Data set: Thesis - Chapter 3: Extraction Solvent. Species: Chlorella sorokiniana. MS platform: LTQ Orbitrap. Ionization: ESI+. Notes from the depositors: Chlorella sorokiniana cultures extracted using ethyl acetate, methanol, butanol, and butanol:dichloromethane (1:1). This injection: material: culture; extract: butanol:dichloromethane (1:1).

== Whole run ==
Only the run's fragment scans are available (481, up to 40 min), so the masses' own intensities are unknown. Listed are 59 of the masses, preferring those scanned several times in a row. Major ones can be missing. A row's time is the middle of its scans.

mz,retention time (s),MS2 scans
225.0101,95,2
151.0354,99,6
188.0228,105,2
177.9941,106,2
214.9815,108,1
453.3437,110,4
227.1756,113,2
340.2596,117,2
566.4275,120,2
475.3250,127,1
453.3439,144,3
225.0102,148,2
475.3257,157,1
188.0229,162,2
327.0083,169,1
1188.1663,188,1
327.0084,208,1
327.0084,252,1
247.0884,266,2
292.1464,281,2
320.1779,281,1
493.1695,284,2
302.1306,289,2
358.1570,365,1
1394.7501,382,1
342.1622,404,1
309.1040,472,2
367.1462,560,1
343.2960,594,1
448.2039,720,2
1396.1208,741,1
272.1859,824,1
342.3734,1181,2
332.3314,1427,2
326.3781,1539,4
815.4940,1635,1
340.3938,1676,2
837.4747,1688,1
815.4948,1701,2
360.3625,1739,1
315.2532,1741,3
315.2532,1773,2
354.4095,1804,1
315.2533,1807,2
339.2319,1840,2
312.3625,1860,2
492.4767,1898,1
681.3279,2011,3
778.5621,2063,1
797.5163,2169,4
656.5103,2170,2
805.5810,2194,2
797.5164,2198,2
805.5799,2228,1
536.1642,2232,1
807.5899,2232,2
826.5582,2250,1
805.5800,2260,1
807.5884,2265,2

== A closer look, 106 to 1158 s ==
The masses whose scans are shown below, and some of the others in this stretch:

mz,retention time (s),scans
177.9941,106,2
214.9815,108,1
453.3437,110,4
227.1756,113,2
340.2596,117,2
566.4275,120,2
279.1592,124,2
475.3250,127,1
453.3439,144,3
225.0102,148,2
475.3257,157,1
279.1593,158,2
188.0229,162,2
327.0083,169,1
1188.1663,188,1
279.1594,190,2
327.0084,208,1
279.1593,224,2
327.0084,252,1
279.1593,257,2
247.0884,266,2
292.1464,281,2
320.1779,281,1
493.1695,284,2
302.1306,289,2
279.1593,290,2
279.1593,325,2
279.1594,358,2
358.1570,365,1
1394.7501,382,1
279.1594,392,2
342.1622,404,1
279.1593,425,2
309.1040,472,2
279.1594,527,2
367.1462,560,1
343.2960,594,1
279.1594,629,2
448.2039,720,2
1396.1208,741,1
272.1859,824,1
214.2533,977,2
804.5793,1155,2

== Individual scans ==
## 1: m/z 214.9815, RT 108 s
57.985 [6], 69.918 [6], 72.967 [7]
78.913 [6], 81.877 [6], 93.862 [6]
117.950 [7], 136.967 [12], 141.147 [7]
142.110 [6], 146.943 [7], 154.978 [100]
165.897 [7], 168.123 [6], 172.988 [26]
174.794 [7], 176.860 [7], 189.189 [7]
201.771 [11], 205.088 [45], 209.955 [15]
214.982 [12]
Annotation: Likely inorganic or metal-containing ion. (p = 0.65)

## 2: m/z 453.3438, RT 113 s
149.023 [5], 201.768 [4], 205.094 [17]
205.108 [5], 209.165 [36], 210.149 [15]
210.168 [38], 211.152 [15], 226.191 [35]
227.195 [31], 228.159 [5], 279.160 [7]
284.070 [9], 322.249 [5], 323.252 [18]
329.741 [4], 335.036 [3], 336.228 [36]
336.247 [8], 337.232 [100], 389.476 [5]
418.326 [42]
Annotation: Ion formula probably C24H45N4O4+. This scan alone may not settle the call. Some main peaks are unassigned, so the spectrum may be mixed.

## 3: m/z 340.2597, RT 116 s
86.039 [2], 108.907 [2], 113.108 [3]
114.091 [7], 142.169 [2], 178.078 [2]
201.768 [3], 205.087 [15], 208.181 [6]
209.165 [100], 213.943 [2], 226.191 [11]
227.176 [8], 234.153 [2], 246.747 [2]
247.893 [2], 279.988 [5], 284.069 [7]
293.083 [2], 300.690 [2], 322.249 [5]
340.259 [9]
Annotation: [M+H]+ of C18H33N3O3; best candidate, uncertain: O=C1CCCCCNC(=O)CCCCCNC(=O)CCCCCN1. (p = 0.57).
Ranked candidates for C18H33N3O3 [M+H]+:
- O=C1CCCCCNC(=O)CCCCCNC(=O)CCCCCN1 (0.57)
- not listed (0.43)
Annotated peaks:
- 340.259 C18H34N3O3+ (precursor)
- 322.249 C18H32N3O2+ loss of H2O
- 227.176 C12H23N2O2+
- 226.191 C12H24N3O+
- 209.165 C12H21N2O+
- 208.181 C12H22N3+
- 114.091 C6H12NO+

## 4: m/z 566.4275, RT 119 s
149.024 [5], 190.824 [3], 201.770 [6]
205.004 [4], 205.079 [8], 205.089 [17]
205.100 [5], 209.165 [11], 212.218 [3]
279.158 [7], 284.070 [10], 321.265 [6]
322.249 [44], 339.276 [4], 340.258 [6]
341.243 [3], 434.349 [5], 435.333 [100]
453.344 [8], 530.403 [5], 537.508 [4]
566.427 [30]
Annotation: Ion formula probably C30H56N5O5+. (p = 0.51).
Annotated peaks:
- 566.427 C30H56N5O5+ (precursor)
- 453.344 C24H45N4O4+
- 435.333 C24H43N4O3+
- 434.349 C24H44N5O2+
- 339.276 C18H35N4O2+
- 322.249 C18H32N3O2+
- 321.265 C18H33N4O+
- 279.158 C16H23O4+
- 209.165 C12H21N2O+
- 149.024 C8H5O3+

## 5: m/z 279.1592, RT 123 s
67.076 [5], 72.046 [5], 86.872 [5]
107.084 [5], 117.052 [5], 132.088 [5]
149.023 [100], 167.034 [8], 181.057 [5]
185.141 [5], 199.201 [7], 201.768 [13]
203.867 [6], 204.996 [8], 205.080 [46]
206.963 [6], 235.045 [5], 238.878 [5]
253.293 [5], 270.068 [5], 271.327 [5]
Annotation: Likely formula C16H22O4 ([M+H]+, ion C16H23O4+). (p = 0.88). Class: Benzene and substituted derivatives. This scan alone may not settle the call.
Ranked candidates for C16H22O4 [M+H]+:
- Dibutyl phthalate, CCCCOC(=O)c1ccccc1C(=O)OCCCC (0.25)
- Diisobutyl phthalate, CC(C)COC(=O)c1ccccc1C(=O)OCC(C)C (0.08)
- di-sec-butyl phthalate, CCC(C)OC(=O)c1ccccc1C(=O)OC(C)CC (0.03)
- MEHP, CCCCC(CC)COC(=O)c1ccccc1C(=O)O (0.03)
- not listed (0.61)
Annotated peaks:
- 167.034 C8H7O4+
- 149.023 C8H5O3+

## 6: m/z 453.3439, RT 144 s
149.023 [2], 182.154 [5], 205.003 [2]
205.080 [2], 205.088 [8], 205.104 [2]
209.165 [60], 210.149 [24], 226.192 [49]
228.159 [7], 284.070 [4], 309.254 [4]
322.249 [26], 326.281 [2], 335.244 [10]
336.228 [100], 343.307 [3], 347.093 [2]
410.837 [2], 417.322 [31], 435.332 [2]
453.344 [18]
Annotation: Ion formula probably C24H45N4O4+. (p = 0.89).
Annotated peaks:
- 453.344 C24H45N4O4+ (precursor)
- 417.322 C24H41N4O2+ loss of 2 H2O
- 336.228 C18H30N3O3+
- 335.244 C18H31N4O2+
- 322.249 C18H32N3O2+
- 228.159 C12H22NO3+
- 226.192 C12H24N3O+
- 210.149 C12H20NO2+
- 209.165 C12H21N2O+
- 182.154 C11H20NO+

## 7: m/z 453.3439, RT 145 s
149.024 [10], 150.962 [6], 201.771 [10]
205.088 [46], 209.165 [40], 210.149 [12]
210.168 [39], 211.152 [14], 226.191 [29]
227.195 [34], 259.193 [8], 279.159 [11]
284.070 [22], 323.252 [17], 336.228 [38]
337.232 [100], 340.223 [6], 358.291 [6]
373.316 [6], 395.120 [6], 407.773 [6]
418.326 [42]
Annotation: Ion formula probably C24H45N4O4+. This scan alone may not settle the call. Some main peaks are unassigned, so the spectrum may be mixed.

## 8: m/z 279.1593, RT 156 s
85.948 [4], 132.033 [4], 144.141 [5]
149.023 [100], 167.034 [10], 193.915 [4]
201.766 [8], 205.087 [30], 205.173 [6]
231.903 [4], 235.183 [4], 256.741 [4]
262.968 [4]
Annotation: Formula candidates: C16H23O4+ 0.11.

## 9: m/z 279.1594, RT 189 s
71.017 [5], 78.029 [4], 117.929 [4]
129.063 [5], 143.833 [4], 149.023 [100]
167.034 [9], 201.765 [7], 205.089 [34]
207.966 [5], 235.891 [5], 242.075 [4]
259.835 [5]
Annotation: Likely formula C16H22O4 ([M+H]+, ion C16H23O4+). (p = 0.75). Class: Benzene and substituted derivatives. This scan alone may not settle the call.
Ranked candidates for C16H22O4 [M+H]+:
- Dibutyl phthalate, CCCCOC(=O)c1ccccc1C(=O)OCCCC (0.31)
- Diisobutyl phthalate, CC(C)COC(=O)c1ccccc1C(=O)OCC(C)C (0.03)
- not listed (0.66)
Annotated peaks:
- 167.034 C8H7O4+
- 149.023 C8H5O3+

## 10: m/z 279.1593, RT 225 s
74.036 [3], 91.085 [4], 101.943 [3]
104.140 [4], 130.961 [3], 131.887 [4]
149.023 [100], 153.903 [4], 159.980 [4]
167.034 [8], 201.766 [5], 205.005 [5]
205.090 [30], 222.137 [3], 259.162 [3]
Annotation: Likely formula C16H22O4 ([M+H]+, ion C16H23O4+). This scan alone may not settle the call. (p = 0.89).
Ranked candidates for C16H22O4 [M+H]+:
- Dibutyl phthalate, CCCCOC(=O)c1ccccc1C(=O)OCCCC (0.25)
- Diisobutyl phthalate, CC(C)COC(=O)c1ccccc1C(=O)OCC(C)C (0.08)
- di-sec-butyl phthalate, CCC(C)OC(=O)c1ccccc1C(=O)OC(C)CC (0.03)
- MEHP, CCCCC(CC)COC(=O)c1ccccc1C(=O)O (0.03)
- not listed (0.61)
Annotated peaks:
- 167.034 C8H7O4+
- 149.023 C8H5O3+

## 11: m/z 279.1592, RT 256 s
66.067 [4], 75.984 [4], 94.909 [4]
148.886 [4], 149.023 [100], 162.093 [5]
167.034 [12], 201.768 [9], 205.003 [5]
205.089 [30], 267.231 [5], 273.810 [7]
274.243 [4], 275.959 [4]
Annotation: Likely formula C16H22O4 ([M+H]+, ion C16H23O4+). (p = 0.87). Class: Benzene and substituted derivatives. This scan alone may not settle the call.
Ranked candidates for C16H22O4 [M+H]+:
- Dibutyl phthalate, CCCCOC(=O)c1ccccc1C(=O)OCCCC (0.08)
- Diisobutyl phthalate, CC(C)COC(=O)c1ccccc1C(=O)OCC(C)C (0.03)
- not listed (0.89)
Annotated peaks:
- 167.034 C8H7O4+
- 149.023 C8H5O3+

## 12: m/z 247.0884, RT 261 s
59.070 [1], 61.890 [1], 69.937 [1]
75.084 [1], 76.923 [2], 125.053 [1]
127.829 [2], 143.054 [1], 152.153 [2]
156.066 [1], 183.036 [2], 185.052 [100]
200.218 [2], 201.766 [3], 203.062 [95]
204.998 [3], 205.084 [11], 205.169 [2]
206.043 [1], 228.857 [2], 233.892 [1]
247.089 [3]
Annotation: Formula candidates: C14H16O2P+ 0.28.

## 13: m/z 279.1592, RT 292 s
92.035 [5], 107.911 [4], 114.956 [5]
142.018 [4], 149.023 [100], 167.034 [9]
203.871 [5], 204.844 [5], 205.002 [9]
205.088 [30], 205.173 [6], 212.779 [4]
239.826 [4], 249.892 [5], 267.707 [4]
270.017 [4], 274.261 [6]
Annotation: Likely formula C16H22O4 ([M+H]+, ion C16H23O4+). (p = 0.90). Class: Benzene and substituted derivatives. This scan alone may not settle the call.
Ranked candidates for C16H22O4 [M+H]+:
- Dibutyl phthalate, CCCCOC(=O)c1ccccc1C(=O)OCCCC (0.27)
- Diisobutyl phthalate, CC(C)COC(=O)c1ccccc1C(=O)OCC(C)C (0.09)
- di-sec-butyl phthalate, CCC(C)OC(=O)c1ccccc1C(=O)OC(C)CC (0.03)
- MEHP, CCCCC(CC)COC(=O)c1ccccc1C(=O)O (0.03)
- not listed (0.58)
Annotated peaks:
- 167.034 C8H7O4+
- 149.023 C8H5O3+

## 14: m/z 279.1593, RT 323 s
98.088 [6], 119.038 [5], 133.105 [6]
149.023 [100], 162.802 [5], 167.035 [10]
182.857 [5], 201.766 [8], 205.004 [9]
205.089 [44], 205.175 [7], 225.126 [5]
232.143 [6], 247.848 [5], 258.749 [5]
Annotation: Likely formula C16H22O4 ([M+H]+, ion C16H23O4+). (p = 0.75). Class: Benzene and substituted derivatives. This scan alone may not settle the call.
Ranked candidates for C16H22O4 [M+H]+:
- Dibutyl phthalate, CCCCOC(=O)c1ccccc1C(=O)OCCCC (0.14)
- Diisobutyl phthalate, CC(C)COC(=O)c1ccccc1C(=O)OCC(C)C (0.03)
- Octyl hydrogen phthalate, CCCCCCCCOC(=O)c1ccccc1C(=O)O (0.03)
- not listed (0.80)
Annotated peaks:
- 167.035 C8H7O4+
- 149.023 C8H5O3+

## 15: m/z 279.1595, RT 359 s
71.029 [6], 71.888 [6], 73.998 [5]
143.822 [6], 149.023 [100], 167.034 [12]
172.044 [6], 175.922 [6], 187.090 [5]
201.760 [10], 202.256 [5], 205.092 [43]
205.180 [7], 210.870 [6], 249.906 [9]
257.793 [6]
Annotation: Likely formula C16H22O4 ([M+H]+, ion C16H23O4+). (p = 0.86).
Ranked candidates for C16H22O4 [M+H]+:
- Dibutyl phthalate, CCCCOC(=O)c1ccccc1C(=O)OCCCC (0.13)
- Diisobutyl phthalate, CC(C)COC(=O)c1ccccc1C(=O)OCC(C)C (0.06)
- not listed (0.81)
Annotated peaks:
- 167.034 C8H7O4+
- 149.023 C8H5O3+

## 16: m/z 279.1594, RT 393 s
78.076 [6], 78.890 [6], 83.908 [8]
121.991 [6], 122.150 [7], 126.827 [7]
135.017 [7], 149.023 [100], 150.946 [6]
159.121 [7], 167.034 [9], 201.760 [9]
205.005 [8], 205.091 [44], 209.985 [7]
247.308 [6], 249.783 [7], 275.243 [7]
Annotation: Likely formula C16H22O4 ([M+H]+, ion C16H23O4+). (p = 0.80). Class: Benzene and substituted derivatives. This scan alone may not settle the call.
Ranked candidates for C16H22O4 [M+H]+:
- Dibutyl phthalate, CCCCOC(=O)c1ccccc1C(=O)OCCCC (0.11)
- Diisobutyl phthalate, CC(C)COC(=O)c1ccccc1C(=O)OCC(C)C (0.03)
- not listed (0.86)
Annotated peaks:
- 167.034 C8H7O4+
- 149.023 C8H5O3+

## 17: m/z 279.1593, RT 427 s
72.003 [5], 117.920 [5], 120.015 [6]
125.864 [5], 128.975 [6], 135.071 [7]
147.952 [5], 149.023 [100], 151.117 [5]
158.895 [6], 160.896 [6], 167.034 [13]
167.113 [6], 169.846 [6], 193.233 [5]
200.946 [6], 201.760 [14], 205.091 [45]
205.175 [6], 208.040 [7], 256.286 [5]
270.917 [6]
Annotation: Likely formula C16H22O4 ([M+H]+, ion C16H23O4+). (p = 0.87). Class: Benzene and substituted derivatives.
Ranked candidates for C16H22O4 [M+H]+:
- Dibutyl phthalate, CCCCOC(=O)c1ccccc1C(=O)OCCCC (0.29)
- Diisobutyl phthalate, CC(C)COC(=O)c1ccccc1C(=O)OCC(C)C (0.04)
- not listed (0.67)
Annotated peaks:
- 167.034 C8H7O4+
- 149.023 C8H5O3+

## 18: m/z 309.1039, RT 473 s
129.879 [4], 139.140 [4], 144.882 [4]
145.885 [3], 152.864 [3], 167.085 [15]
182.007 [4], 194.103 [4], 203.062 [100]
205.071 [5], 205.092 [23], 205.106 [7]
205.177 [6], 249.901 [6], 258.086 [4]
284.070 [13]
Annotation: Formula candidates: C19H18O2P+ 0.19.

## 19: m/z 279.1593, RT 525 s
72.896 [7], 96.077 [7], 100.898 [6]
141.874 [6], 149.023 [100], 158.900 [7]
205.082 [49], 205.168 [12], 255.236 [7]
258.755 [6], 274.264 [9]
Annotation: Likely formula C16H22O4 ([M+H]+, ion C16H23O4+). (p = 0.89). Class: Benzene and substituted derivatives. This scan alone may not settle the call.
Ranked candidates for C16H22O4 [M+H]+:
- Dibutyl phthalate, CCCCOC(=O)c1ccccc1C(=O)OCCCC (0.25)
- Diisobutyl phthalate, CC(C)COC(=O)c1ccccc1C(=O)OCC(C)C (0.08)
- di-sec-butyl phthalate, CCC(C)OC(=O)c1ccccc1C(=O)OC(C)CC (0.03)
- MEHP, CCCCC(CC)COC(=O)c1ccccc1C(=O)O (0.03)
- not listed (0.61)
Annotated peaks:
- 149.023 C8H5O3+

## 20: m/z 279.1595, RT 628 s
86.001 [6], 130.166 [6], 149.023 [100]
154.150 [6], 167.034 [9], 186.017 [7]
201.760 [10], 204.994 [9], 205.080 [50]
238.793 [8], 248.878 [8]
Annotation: Likely formula C16H22O4 ([M+H]+, ion C16H23O4+). This scan alone may not settle the call. (p = 0.90).
Ranked candidates for C16H22O4 [M+H]+:
- Dibutyl phthalate, CCCCOC(=O)c1ccccc1C(=O)OCCCC (0.27)
- Diisobutyl phthalate, CC(C)COC(=O)c1ccccc1C(=O)OCC(C)C (0.09)
- di-sec-butyl phthalate, CCC(C)OC(=O)c1ccccc1C(=O)OC(C)CC (0.03)
- MEHP, CCCCC(CC)COC(=O)c1ccccc1C(=O)O (0.03)
- not listed (0.58)
Annotated peaks:
- 167.034 C8H7O4+
- 149.023 C8H5O3+

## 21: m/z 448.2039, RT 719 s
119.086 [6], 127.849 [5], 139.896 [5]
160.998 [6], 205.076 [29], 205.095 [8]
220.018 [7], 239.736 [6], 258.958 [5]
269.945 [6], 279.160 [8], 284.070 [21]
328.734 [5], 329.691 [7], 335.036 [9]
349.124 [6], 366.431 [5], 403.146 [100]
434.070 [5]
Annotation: Mass differences fit C2H7N to 403.146. Small ions: 119.086 C9H11+.

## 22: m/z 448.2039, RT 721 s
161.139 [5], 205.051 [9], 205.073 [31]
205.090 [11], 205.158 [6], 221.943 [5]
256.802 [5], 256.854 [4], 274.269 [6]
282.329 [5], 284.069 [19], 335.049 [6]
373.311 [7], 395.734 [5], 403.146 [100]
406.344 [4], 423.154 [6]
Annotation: Mass differences fit C2H7N to 403.146. Small ions: 161.139 C6H17N4O+.

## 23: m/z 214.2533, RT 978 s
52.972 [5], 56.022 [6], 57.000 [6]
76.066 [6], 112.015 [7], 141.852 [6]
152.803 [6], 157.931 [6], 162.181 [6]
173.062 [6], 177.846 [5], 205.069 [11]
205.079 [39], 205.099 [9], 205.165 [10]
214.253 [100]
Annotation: Ion formula probably C14H32N+. This scan alone may not settle the call.

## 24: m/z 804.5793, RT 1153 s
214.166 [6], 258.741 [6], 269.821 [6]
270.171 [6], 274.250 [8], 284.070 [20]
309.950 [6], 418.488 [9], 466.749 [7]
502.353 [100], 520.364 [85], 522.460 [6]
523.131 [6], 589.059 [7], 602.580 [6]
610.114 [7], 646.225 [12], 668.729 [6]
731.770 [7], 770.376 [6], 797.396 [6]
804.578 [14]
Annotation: Likely formula C50H77NO7 ([M+H]+, ion C50H78NO7+). This scan alone may not settle the call. (p = 0.85).
Annotated peaks:
- 804.578 C50H78NO7+ (precursor)
- 520.364 C30H50NO6+
- 502.353 C30H48NO5+

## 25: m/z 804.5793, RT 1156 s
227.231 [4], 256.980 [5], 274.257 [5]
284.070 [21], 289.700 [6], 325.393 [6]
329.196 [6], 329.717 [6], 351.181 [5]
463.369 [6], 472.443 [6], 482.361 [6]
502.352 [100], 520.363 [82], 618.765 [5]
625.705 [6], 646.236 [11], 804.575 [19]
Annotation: Likely formula C50H77NO7 ([M+H]+, ion C50H78NO7+). (p = 0.89).
Annotated peaks:
- 804.575 C50H78NO7+ (precursor)
- 520.363 C30H50NO6+
- 502.352 C30H48NO5+
- 351.181 C19H27O6+
- 329.196 C17H29O6+

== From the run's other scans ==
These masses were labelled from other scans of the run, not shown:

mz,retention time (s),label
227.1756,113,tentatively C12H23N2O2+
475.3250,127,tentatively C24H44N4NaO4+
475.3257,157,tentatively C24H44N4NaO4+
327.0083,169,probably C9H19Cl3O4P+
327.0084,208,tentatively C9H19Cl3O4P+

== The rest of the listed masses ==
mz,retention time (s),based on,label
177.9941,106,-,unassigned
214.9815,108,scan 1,probably an inorganic or metal-containing ion
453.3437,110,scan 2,tentatively C24H45N4O4+ (the spectrum may be mixed)
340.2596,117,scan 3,"tentatively O=C1CCCCCNC(=O)CCCCCNC(=O)CCCCCN1, C18H33N3O3 [M+H]+, usually a lab contaminant"
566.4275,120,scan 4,tentatively C30H56N5O5+
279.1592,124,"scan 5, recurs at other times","probably C16H22O4 [M+H]+ (perhaps background, or a peak's tail)"
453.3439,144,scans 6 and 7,tentatively C24H45N4O4+
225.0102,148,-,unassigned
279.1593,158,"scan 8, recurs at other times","unassigned (perhaps background, or a peak's tail)"
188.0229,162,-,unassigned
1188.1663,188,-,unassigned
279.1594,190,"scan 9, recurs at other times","probably C16H22O4 [M+H]+ (perhaps background, or a peak's tail)"
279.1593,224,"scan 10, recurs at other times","probably C16H22O4 [M+H]+ (perhaps background, or a peak's tail)"
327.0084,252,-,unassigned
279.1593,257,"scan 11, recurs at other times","probably C16H22O4 [M+H]+ (perhaps background, or a peak's tail)"
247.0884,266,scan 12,unassigned
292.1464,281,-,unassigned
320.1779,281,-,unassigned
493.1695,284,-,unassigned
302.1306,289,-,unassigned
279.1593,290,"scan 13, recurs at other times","probably C16H22O4 [M+H]+ (perhaps background, or a peak's tail)"
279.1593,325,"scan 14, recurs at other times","probably C16H22O4 [M+H]+ (perhaps background, or a peak's tail)"
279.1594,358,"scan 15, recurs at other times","probably C16H22O4 [M+H]+ (perhaps background, or a peak's tail)"
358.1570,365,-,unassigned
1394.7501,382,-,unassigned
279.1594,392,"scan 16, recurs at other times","probably C16H22O4 [M+H]+ (perhaps background, or a peak's tail)"
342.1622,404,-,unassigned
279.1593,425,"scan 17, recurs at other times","probably C16H22O4 [M+H]+ (perhaps background, or a peak's tail)"
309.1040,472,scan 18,unassigned
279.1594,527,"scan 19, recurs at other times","probably C16H22O4 [M+H]+ (perhaps background, or a peak's tail)"
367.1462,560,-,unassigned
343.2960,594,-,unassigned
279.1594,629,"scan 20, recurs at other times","probably C16H22O4 [M+H]+ (perhaps background, or a peak's tail)"
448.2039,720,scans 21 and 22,unassigned
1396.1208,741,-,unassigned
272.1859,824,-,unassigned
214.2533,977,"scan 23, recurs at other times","tentatively C14H32N+ (perhaps background, or a peak's tail)"
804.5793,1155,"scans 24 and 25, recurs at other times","probably C50H77NO7 [M+H]+ (perhaps background, or a peak's tail)"